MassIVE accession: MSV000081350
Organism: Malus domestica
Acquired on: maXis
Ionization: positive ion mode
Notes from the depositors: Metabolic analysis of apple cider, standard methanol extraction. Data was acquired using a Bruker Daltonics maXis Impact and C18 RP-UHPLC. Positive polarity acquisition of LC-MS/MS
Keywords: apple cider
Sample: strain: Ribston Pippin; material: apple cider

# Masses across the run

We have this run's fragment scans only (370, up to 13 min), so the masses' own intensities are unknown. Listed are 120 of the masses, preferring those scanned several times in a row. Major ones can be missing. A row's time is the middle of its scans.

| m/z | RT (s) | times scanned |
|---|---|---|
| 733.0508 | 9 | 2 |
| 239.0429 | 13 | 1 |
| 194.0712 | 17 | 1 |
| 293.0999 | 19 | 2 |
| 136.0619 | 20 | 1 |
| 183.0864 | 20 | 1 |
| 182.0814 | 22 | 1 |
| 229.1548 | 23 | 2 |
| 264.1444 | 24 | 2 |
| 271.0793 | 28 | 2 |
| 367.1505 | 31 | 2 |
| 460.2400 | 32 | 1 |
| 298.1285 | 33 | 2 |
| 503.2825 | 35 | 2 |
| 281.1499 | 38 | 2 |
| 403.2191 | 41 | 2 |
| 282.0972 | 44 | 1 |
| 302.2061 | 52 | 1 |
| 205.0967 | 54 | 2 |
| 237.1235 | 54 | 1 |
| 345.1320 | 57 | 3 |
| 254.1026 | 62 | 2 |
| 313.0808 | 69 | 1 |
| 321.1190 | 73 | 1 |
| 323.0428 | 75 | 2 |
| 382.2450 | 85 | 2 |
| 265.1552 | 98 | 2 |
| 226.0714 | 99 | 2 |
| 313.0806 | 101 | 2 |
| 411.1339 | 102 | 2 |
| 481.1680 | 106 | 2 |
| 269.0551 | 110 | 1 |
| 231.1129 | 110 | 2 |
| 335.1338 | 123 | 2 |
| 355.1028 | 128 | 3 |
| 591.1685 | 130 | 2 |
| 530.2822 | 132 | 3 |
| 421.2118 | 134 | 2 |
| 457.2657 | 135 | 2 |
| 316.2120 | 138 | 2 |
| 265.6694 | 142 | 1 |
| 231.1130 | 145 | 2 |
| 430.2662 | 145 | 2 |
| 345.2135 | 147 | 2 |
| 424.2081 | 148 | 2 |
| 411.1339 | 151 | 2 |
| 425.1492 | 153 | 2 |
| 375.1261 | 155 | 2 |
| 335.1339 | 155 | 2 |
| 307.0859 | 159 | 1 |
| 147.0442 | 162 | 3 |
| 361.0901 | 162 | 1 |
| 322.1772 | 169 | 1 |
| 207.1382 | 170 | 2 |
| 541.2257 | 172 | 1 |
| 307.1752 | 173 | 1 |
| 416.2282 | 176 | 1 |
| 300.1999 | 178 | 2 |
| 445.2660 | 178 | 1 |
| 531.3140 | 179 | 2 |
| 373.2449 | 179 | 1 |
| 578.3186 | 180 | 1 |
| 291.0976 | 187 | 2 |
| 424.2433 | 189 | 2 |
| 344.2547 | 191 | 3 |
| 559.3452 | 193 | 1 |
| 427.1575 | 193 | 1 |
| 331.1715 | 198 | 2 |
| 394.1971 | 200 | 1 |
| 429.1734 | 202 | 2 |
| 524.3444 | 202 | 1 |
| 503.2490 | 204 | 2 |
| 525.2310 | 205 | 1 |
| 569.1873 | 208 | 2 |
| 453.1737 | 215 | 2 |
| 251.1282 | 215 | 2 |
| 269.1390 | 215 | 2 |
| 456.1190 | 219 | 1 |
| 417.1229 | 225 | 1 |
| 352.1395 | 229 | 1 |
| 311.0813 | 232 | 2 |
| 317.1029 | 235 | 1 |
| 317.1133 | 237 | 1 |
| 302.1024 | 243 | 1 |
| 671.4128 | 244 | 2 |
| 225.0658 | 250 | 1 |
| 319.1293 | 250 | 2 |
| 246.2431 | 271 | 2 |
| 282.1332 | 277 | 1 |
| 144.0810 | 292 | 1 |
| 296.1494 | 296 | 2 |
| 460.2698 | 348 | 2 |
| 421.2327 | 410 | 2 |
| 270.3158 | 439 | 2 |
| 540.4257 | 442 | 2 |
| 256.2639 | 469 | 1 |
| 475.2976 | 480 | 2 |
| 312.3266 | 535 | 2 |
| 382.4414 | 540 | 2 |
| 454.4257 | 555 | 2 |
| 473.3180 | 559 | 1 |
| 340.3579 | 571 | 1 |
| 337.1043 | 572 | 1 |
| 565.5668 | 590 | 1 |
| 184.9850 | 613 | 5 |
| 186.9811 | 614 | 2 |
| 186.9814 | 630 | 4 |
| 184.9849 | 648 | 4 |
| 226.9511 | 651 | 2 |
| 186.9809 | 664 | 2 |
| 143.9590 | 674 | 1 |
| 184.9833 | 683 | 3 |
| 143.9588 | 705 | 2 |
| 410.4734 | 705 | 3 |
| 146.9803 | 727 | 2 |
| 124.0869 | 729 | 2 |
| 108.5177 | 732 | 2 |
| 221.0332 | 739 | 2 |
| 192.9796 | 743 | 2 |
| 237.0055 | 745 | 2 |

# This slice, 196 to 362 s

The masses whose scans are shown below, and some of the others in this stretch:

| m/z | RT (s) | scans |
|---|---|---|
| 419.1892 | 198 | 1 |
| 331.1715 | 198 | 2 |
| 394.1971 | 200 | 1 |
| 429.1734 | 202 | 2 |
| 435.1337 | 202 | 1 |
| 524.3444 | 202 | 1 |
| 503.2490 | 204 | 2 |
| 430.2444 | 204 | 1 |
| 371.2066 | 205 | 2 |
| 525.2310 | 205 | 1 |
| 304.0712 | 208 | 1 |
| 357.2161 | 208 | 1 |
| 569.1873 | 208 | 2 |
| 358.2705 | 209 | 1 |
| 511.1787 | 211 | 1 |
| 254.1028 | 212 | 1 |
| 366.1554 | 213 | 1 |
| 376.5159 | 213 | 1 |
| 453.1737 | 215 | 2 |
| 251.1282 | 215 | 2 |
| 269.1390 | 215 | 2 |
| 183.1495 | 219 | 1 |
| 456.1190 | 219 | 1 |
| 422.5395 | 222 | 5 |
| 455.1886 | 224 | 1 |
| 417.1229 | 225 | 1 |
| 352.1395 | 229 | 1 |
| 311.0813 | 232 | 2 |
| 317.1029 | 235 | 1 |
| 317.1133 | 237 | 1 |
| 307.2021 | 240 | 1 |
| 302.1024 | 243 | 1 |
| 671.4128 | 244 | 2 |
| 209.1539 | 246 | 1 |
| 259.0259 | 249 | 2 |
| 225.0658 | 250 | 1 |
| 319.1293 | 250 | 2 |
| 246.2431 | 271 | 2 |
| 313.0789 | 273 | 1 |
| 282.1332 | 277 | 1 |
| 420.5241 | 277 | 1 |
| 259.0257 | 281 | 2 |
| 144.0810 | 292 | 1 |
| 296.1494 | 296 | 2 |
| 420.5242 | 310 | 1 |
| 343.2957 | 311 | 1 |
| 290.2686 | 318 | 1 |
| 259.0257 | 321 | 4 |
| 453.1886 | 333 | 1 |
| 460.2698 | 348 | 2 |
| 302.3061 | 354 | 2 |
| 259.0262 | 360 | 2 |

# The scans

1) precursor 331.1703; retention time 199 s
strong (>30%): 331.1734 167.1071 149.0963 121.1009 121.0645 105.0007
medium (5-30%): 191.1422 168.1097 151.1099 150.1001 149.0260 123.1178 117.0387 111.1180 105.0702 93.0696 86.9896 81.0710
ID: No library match. No confident formula. Fragments with one fitting formula: 167.1071 C10H15O2+, 149.0963 C10H13O+, 121.1009 C9H13+, 121.0645 C8H9O+, 105.0702 C8H9+, 93.0696 C7H9+.

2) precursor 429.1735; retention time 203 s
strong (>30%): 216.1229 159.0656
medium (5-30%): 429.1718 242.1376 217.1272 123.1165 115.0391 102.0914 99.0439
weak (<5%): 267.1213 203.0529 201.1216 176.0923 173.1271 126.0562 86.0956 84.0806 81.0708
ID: Composition C18H30NaO10+; not identified further. This scan alone may not settle the call. Much of the strong signal is not assigned to this ion.

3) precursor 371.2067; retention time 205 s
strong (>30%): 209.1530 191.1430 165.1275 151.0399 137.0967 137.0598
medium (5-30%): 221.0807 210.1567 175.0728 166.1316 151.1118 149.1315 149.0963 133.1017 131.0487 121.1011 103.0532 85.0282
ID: C19H31O7+; most likely C19H30O7 as [M+H]+. No structure assigned.
Peak formulas, by exact mass:
- 85.0282 C4H5O2+
- 121.1011 C9H13+
- 131.0487 C9H7O+
- 133.1017 C10H13+
- 137.0598 C8H9O2+
- 137.0967 C9H13O+
- 149.0963 C10H13O+
- 151.0399 C8H7O3+
- 151.1118 C10H15O+
- 165.1275 C11H17O+
- 191.1430 C13H19O+
- 209.1530 C13H21O2+

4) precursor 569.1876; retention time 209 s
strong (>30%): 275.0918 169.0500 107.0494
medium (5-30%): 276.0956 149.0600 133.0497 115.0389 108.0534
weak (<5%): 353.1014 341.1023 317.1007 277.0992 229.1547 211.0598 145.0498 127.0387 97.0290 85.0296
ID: C26H33O14+; most likely C26H32O14 as [M+H]+. No structure assigned.
Peak formulas, by exact mass:
- 97.0290 C5H5O2+
- 107.0494 C7H7O+
- 115.0389 C5H7O3+
- 127.0387 C6H7O3+
- 133.0497 C5H9O4+
- 149.0600 C9H9O2+
- 169.0500 C8H9O4+
- 275.0918 C15H15O5+
- 341.1023 C19H17O6+

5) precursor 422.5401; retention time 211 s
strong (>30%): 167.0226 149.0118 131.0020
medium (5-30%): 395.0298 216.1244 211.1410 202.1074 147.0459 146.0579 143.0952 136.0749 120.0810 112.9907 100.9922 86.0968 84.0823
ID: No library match. No confident formula. Fragments with one fitting formula: 120.0810 C8H10N+, 86.0968 C5H12N+.

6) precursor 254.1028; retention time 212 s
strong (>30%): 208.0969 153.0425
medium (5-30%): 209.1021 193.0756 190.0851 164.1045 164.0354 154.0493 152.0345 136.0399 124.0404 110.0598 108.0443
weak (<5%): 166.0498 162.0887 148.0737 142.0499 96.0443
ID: C12H16NO5+; most likely C12H15NO5 as [M+H]+. No structure assigned.
Peak formulas, by exact mass:
- 108.0443 C6H6NO+
- 110.0598 C6H8NO+
- 124.0404 C6H6NO2+
- 136.0399 C7H6NO2+
- 152.0345 C7H6NO3+
- 153.0425 C7H7NO3+•
- 154.0493 C7H8NO3+
- 164.0354 C8H6NO3+
- 208.0969 C11H14NO3+

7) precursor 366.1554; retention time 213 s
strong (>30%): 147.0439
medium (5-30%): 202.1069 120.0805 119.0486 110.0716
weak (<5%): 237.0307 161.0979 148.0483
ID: C18H24NO7+; most likely C18H23NO7 as [M+H]+. No structure assigned.
Peak formulas, by exact mass:
- 119.0486 C8H7O+
- 120.0805 C8H10N+
- 147.0439 C9H7O2+
- 202.1069 C9H16NO4+
Chance of each structure for C18H23NO7 [M+H]+:
- 0.13 CC(C)(COC(=O)C=Cc1ccc(O)cc1)C(O)C(=O)NCCC(=O)O (in silico)
- 0.87 other

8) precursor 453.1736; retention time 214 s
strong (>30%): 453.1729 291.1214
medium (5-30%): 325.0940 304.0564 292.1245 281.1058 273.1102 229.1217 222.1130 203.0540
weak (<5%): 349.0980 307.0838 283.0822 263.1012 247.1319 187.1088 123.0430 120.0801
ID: C20H30NaO10+; most likely C20H30O10 as [M+Na]+. No structure assigned.
Peak formulas, by exact mass:
- 187.1088 C11H16NaO+
- 229.1217 C15H17O2+
- 273.1102 C14H18NaO4+
- 283.0822 C13H15O7+
- 291.1214 C14H20NaO5+
- 453.1729 C20H30NaO10+ precursor

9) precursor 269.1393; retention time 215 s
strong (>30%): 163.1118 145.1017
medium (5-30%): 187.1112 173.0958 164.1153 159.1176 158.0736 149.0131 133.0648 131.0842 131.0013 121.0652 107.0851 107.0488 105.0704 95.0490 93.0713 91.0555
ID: C14H21O5+; most likely C14H20O5 as [M+H]+. No structure assigned.
Peak formulas, by exact mass:
- 95.0490 C6H7O+
- 105.0704 C8H9+
- 107.0488 C7H7O+
- 107.0851 C8H11+
- 121.0652 C8H9O+
- 133.0648 C9H9O+
- 145.1017 C11H13+
- 159.1176 C12H15+
- 163.1118 C11H15O+
- 173.0958 C12H13O+
- 187.1112 C13H15O+

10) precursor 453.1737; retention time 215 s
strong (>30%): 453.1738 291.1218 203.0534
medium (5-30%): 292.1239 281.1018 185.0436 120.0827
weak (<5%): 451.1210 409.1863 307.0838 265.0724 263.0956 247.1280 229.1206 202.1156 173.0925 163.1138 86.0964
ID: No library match. No confident formula. Neutral losses: C6H10O5 to 291.1218. Fragments with one fitting formula: 173.0925 C7H13N2O3+, 86.0964 C5H12N+.

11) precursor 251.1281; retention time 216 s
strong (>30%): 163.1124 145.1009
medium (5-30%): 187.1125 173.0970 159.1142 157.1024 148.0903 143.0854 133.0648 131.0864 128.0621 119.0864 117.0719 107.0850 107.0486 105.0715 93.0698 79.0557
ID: Elutes with scan 9, and the two masses fit one molecule, C14H20O5, as [M+H]+ there and [M+H-H2O]+ here. That would make the ion C14H19O4+.
Peak formulas, by exact mass:
- 93.0698 C7H9+
- 107.0486 C7H7O+
- 107.0850 C8H11+
- 119.0864 C9H11+
- 131.0864 C10H11+
- 133.0648 C9H9O+
- 143.0854 C11H11+
- 145.1009 C11H13+
- 163.1124 C11H15O+
- 173.0970 C12H13O+
- 187.1125 C13H15O+

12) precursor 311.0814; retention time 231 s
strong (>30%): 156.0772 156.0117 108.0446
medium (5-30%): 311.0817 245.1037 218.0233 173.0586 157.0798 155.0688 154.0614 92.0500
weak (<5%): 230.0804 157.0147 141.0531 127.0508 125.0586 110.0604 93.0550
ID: Likely Sulfadimethoxine, COc1cc(NS(=O)(=O)c2ccc(N)cc2)nc(OC)n1 (C12H14N4O4S, [M+H]+).
Peak formulas, by exact mass:
- 92.0500 C6H6N+ from *c1ccc(N)cc1
- 108.0446 C6H6NO+
- 154.0614 C6H8N3O2+ from *Nc1cc(OC)nc(OC)n1
- 156.0117 C6H6NO2S+ from *S(=O)(=O)c1ccc(N)cc1
- 156.0772 C6H10N3O2+ from *Nc1cc(OC)nc(OC)n1
- 218.0233 C6H8N3O4S+ from *S(=O)(=O)Nc1cc(OC)nc(OC)n1
- 245.1037 C12H13N4O2+
- 311.0817 C12H15N4O4S+ precursor
Chance of each structure for C12H14N4O4S [M+H]+:
- 0.79 Sulfadimethoxine, COc1cc(NS(=O)(=O)c2ccc(N)cc2)nc(OC)n1
- 0.09 sulphamoprine, COc1cc(OC)nc(NS(=O)(=O)c2ccc(N)cc2)n1
- 0.05 Sulfadoxine, COc1ncnc(NS(=O)(=O)c2ccc(N)cc2)c1OC
- 0.07 other

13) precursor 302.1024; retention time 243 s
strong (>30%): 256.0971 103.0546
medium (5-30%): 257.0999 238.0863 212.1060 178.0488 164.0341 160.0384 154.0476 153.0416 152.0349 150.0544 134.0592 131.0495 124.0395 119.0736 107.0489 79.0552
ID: C16H16NO5+; most likely C16H15NO5 as [M+H]+. No structure assigned.
Peak formulas, by exact mass:
- 79.0552 C6H7+
- 103.0546 C8H7+
- 107.0489 C7H7O+
- 124.0395 C6H6NO2+
- 131.0495 C9H7O+
- 134.0592 C8H8NO+
- 150.0544 C8H8NO2+
- 152.0349 C7H6NO3+
- 153.0416 C7H7NO3+•
- 164.0341 C8H6NO3+
- 238.0863 C15H12NO2+
- 256.0971 C15H14NO3+
Chance of each structure for C16H15NO5 [M+H]+:
- 0.14 O=C(O)c1ccc(O)c(NC(Cc2ccccc2)C(=O)O)c1
- 0.86 other

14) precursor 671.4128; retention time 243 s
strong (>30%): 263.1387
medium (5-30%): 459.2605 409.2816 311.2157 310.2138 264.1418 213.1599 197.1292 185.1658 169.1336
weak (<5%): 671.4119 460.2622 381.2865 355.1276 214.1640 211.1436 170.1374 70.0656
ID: C35H55N6O7+; most likely C35H54N6O7 as [M+H]+. No structure assigned.
Peak formulas, by exact mass:
- 70.0656 C4H8N+
- 169.1336 C9H17N2O+
- 185.1658 C10H21N2O+
- 197.1292 C10H17N2O2+
- 213.1599 C11H21N2O2+
- 263.1387 C14H19N2O3+
- 310.2138 C16H28N3O3+
- 409.2816 C21H37N4O4+
- 459.2605 C24H35N4O5+
- 671.4119 C35H55N6O7+ precursor

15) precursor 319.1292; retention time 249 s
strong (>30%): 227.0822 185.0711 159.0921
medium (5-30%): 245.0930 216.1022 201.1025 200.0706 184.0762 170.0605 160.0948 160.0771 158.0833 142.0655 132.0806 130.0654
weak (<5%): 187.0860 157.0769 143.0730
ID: C16H19N2O5+; most likely C16H18N2O5 as [M+H]+. No structure assigned. Likely class: Carboxylic acids and derivatives.
Peak formulas, by exact mass:
- 130.0654 C9H8N+
- 132.0806 C9H10N+
- 142.0655 C10H8N+
- 157.0769 C10H9N2+
- 159.0921 C10H11N2+
- 170.0605 C11H8NO+
- 184.0762 C12H10NO+
- 185.0711 C11H9N2O+
- 187.0860 C11H11N2O+
- 200.0706 C12H10NO2+
- 201.1025 C12H13N2O+
- 216.1022 C13H14NO2+
- 227.0822 C13H11N2O2+
- 245.0930 C13H13N2O3+
Chance of each structure for C16H18N2O5 [M+H]+:
- 0.19 CCOC(=O)C(Cc1c[nH]c2ccccc12)NC(=O)CC(=O)O (in silico)
- 0.81 other

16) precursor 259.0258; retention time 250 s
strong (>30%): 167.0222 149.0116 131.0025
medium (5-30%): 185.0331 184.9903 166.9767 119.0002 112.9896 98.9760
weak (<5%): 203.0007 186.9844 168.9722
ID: Likely metal adduct ion.

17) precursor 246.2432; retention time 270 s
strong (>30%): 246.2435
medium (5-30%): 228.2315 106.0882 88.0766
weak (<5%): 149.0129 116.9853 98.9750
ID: Composition C14H32NO2+; not identified further. This scan alone may not settle the call.
Peak formulas, by exact mass:
- 88.0766 C4H10NO+
- 228.2315 C14H30NO+
- 246.2435 C14H32NO2+ precursor

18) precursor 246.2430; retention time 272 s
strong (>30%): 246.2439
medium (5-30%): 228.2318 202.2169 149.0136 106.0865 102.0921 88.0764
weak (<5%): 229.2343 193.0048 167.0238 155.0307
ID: Composition C14H32NO2+; not identified further.
Peak formulas, by exact mass:
- 202.2169 C12H28NO+
- 228.2318 C14H30NO+
- 246.2439 C14H32NO2+ precursor

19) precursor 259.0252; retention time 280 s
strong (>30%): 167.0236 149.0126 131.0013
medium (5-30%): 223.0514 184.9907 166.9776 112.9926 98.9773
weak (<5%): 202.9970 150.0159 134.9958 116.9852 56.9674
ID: Likely metal adduct ion.

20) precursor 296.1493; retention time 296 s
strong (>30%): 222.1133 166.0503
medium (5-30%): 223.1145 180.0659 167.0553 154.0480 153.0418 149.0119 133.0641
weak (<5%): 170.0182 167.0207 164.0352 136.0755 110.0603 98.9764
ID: C15H22NO5+; most likely C15H21NO5 as [M+H]+. No structure assigned.
Peak formulas, by exact mass:
- 133.0641 C9H9O+
- 164.0352 C8H6NO3+
- 166.0503 C8H8NO3+
- 180.0659 C9H10NO3+
- 222.1133 C12H16NO3+

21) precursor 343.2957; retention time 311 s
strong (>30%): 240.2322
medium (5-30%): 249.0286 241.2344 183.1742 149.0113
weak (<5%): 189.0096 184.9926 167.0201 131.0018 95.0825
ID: Composition C19H39N2O3+; not identified further.
Peak formulas, by exact mass:
- 183.1742 C12H23O+
- 240.2322 C15H30NO+

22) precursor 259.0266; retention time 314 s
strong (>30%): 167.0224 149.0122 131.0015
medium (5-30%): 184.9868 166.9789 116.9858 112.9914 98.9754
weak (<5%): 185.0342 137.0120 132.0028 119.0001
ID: Likely metal adduct ion.

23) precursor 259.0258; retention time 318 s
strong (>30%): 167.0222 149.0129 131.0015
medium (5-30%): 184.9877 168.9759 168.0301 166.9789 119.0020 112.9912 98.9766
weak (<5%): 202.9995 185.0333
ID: Likely metal adduct ion.

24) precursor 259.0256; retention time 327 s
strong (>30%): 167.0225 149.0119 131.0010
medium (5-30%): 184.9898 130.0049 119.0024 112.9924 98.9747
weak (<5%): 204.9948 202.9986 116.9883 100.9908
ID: Likely metal adduct ion.

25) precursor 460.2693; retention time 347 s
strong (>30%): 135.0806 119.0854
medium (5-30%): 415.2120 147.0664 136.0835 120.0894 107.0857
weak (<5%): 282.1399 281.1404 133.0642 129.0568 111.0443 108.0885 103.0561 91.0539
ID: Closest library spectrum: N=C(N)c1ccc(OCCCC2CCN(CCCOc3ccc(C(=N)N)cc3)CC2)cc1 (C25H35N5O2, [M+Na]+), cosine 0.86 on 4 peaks; too weak to name it. No confident formula. Fragments with one fitting formula: 147.0664 C7H7N4+, 135.0806 C9H11O+, 119.0854 C9H11+, 107.0857 C8H11+.

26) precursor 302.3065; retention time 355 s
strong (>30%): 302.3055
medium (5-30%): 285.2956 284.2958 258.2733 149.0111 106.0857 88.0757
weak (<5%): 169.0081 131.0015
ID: C18H40NO2+; most likely C18H39NO2 as [M+H]+. No structure assigned. This scan alone may not settle the call.
Peak formulas, by exact mass:
- 88.0757 C4H10NO+
- 106.0857 C4H12NO2+
- 284.2958 C18H38NO+
- 302.3055 C18H40NO2+ precursor
Chance of each structure:
- 0.06 stearic acid, CCCCCCCCCCCCCCCCCC(=O)O as [M+NH4]+
- 0.05 2,2'-(Tetradecylimino)diethanol, CCCCCCCCCCCCCCN(CCO)CCO as [M+H]+
- 0.89 other

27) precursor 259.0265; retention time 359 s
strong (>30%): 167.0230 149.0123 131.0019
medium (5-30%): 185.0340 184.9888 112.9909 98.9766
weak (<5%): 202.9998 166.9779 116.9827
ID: Likely metal adduct ion.

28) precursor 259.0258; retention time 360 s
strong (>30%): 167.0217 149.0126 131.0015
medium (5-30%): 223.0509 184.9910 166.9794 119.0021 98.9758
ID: Likely metal adduct ion.

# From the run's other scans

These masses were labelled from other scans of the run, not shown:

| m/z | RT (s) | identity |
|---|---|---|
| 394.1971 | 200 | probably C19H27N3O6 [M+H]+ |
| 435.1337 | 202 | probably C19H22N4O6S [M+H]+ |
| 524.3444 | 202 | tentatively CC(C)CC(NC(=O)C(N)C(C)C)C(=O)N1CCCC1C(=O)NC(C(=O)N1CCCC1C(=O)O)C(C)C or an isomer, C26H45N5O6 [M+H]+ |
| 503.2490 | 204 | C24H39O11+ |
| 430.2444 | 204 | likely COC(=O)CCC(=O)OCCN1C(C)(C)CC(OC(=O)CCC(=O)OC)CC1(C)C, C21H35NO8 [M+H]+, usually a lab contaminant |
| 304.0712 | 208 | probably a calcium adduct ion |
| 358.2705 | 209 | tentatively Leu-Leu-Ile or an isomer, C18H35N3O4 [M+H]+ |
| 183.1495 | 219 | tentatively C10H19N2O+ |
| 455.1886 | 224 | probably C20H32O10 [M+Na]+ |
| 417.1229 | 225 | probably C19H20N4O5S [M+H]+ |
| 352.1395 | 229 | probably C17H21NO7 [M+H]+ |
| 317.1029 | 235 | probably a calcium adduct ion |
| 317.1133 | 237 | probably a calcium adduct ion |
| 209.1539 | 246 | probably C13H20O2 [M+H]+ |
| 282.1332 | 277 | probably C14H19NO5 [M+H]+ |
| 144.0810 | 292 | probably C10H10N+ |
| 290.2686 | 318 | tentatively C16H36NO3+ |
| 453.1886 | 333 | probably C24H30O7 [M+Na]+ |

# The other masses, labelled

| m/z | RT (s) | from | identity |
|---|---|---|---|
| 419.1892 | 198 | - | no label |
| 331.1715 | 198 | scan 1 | no label |
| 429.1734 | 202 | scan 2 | probably C18H30NaO10+ (the spectrum may be mixed) |
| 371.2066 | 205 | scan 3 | probably C19H30O7 [M+H]+ |
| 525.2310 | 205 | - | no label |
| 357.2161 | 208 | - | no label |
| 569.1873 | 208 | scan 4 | probably C26H32O14 [M+H]+ |
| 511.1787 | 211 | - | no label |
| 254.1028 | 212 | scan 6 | probably C12H15NO5 [M+H]+ |
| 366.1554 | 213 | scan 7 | probably C18H23NO7 [M+H]+ |
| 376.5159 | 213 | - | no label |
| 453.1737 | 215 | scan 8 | probably C20H30O10 [M+Na]+ |
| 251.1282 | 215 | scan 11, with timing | probably [M+H-H2O]+ of the molecule that gives 269.1390 (C14H20O5) |
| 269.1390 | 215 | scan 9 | probably C14H20O5 [M+H]+ |
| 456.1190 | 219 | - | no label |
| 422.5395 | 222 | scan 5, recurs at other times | no label (perhaps background, or a peak's tail) |
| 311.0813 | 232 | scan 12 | likely Sulfadimethoxine, C12H14N4O4S [M+H]+, often an added standard |
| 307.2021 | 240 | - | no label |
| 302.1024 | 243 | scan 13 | probably C16H15NO5 [M+H]+ |
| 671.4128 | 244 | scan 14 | probably C35H54N6O7 [M+H]+ |
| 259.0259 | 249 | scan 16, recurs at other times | probably a metal adduct ion (perhaps background, or a peak's tail) |
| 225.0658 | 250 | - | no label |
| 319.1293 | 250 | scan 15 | probably C16H18N2O5 [M+H]+ |
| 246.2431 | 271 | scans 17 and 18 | probably C14H32NO2+ |
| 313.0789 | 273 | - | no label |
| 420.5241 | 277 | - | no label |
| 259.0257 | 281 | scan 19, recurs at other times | probably a metal adduct ion (perhaps background, or a peak's tail) |
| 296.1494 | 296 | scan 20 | probably C15H21NO5 [M+H]+ |
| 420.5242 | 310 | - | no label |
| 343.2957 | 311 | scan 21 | C19H39N2O3+ |
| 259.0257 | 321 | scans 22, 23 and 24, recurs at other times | probably a metal adduct ion (perhaps background, or a peak's tail) |
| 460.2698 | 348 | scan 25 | no label |
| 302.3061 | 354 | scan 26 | probably C18H39NO2 [M+H]+ |
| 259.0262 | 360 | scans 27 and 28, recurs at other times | probably a metal adduct ion (perhaps background, or a peak's tail) |

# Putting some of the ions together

- At 215 s, 2 masses probably come from one molecule, C14H20O5: 269.1390 [M+H]+ and 251.1282 [M+H-H2O]+.